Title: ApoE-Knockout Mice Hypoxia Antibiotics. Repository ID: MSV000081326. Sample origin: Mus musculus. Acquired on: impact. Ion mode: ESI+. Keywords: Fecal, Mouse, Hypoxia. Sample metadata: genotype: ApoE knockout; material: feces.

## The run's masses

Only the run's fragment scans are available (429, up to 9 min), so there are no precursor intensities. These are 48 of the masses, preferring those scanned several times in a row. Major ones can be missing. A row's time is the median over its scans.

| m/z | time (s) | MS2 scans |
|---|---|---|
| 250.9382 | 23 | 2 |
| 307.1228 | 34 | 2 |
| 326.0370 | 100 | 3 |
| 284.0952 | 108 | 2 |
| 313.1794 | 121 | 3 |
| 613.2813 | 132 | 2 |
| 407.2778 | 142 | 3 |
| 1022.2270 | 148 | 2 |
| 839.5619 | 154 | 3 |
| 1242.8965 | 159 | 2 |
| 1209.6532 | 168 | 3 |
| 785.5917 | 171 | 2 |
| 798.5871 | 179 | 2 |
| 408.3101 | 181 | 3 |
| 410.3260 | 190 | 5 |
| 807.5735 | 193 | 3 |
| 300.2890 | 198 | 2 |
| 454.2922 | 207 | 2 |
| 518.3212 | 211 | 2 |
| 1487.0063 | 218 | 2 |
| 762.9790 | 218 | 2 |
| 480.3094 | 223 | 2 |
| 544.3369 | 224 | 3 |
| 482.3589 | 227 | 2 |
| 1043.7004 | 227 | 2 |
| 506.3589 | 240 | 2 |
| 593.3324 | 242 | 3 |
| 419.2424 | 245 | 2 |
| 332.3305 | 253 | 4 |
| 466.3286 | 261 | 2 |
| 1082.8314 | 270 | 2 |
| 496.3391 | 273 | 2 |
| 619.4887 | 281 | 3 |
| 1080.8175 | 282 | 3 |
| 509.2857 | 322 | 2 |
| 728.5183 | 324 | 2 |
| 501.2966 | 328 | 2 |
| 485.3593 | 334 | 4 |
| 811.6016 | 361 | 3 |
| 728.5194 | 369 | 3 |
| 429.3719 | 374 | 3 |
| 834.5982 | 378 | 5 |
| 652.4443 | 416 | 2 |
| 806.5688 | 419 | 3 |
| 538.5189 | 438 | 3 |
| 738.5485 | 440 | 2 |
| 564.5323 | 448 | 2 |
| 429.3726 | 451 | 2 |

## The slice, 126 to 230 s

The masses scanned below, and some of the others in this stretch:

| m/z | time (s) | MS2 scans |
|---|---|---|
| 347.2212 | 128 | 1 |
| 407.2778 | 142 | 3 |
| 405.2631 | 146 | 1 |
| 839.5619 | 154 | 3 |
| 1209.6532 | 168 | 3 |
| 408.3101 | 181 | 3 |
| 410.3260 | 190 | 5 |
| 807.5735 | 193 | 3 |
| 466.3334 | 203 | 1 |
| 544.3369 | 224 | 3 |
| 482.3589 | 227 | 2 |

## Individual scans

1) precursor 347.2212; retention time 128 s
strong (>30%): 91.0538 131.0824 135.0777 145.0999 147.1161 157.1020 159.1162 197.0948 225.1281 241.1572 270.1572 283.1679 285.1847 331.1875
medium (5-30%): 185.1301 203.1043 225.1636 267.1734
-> Composition C21H31O4+; not identified further. Confidence 0.99.
Peaks:
- 91.0538: C7H7+
- 145.0999: C11H13+
- 147.1161: C11H15+
- 159.1162: C12H15+
- 225.1636: C17H21+
- 241.1572: C17H21O+
- 267.1734: C19H23O+
- 283.1679: C19H23O2+
- 285.1847: C19H25O2+
- 331.1875: C20H27O4+

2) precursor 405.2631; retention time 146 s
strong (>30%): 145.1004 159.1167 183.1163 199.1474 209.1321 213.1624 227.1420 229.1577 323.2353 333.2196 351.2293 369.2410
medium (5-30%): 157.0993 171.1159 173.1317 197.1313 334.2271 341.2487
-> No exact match. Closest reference: 3-alpha-7-beta-12-keto, CC(CCC(=O)O)C1CCC2C3C(O)CC4CC(O)CCC4(C)C3CC(=O)C12C ([M+H-H2O]+ 389.2686), shifted by +15.9949 (+O). That gives C24H37O5+. Probably an extra oxygen (hydroxylated or oxidized form); the site is not known. Treat the relationship as a lead only.
Peaks:
- 145.1004: C11H13+
- 159.1167: C12H15+
- 171.1159: C13H15+
- 173.1317: C13H17+
- 183.1163: C14H15+
- 197.1313: C15H17+
- 199.1474: C15H19+
- 209.1321: C16H17+
- 213.1624: C16H21+
- 227.1420: C16H19O+
- 229.1577: C16H21O+
- 323.2353: C23H31O+
- 333.2196: C24H29O+
- 351.2293: C24H31O2+
- 369.2410: C24H33O3+

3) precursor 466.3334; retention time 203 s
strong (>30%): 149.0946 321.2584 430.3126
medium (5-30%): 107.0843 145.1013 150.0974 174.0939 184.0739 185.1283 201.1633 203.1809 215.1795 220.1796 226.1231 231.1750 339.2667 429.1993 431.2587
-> Composition C27H48NO3S+; not identified further. Confidence 0.90.
Peaks:
- 107.0843: C8H11+
- 145.1013: C11H13+
- 149.0946: C10H13O+
- 174.0939: C8H16NOS+
- 201.1633: C15H21+
- 203.1809: C12H27S+
- 215.1795: C16H23+
- 321.2584: C21H37S+
- 339.2667: C24H35O+
- 430.3126: C27H44NOS+
Structure candidates, most likely first:
- CSCCNC(=O)CCC(C)C1CCC2C3CCC4CC(O)CCC4(C)C3CC(O)C12C as [M+H]+: 0.10
- CSCCNC(=O)CCC(C)C1CCC2C3C(O)CC4CC(O)CCC4(C)C3CCC12C as [M+H]+: 0.10
- CC(C)CCCC(C)C1CCC2C(=CC3C4=C(CCC(O)C4)CS3(=O)=O)CCCC21C as [M+NH4]+: 0.03
- other: 0.77

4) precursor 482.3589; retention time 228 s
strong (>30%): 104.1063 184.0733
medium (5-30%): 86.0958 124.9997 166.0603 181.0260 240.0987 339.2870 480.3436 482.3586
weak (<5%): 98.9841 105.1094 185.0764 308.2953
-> Composition C24H53NO6P+; not identified further. Confidence 1.00.
Peaks:
- 86.0958: C5H12N+
- 104.1063: C5H14NO+
- 124.9997: C2H6O4P+
- 181.0260: C5H10O5P+
- 184.0733: C5H15NO4P+
- 240.0987: C8H19NO5P+
- 339.2870: C21H39O3+
- 482.3586: C24H53NO6P+ (precursor)

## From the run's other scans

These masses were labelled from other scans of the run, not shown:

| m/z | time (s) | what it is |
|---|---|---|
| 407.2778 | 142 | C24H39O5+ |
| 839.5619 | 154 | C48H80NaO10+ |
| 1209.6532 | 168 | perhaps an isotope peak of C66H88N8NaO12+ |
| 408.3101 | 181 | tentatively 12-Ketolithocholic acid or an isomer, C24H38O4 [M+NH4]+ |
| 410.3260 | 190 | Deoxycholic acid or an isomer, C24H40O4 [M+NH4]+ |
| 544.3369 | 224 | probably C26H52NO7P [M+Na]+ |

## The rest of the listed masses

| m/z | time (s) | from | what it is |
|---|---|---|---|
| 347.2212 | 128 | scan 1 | C21H31O4+ |
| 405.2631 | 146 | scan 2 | C24H37O5+ |
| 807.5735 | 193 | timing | probably [2M+Na]+ of the molecule that gives 410.3260 (Deoxycholic acid or an isomer) |
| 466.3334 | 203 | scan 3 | C27H48NO3S+ |
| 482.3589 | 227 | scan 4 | C24H53NO6P+ |

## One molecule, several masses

- At 190 s, 2 masses probably come from one molecule, Deoxycholic acid or an isomer (C24H40O4): 410.3260 [M+NH4]+ and 807.5735 [2M+Na]+.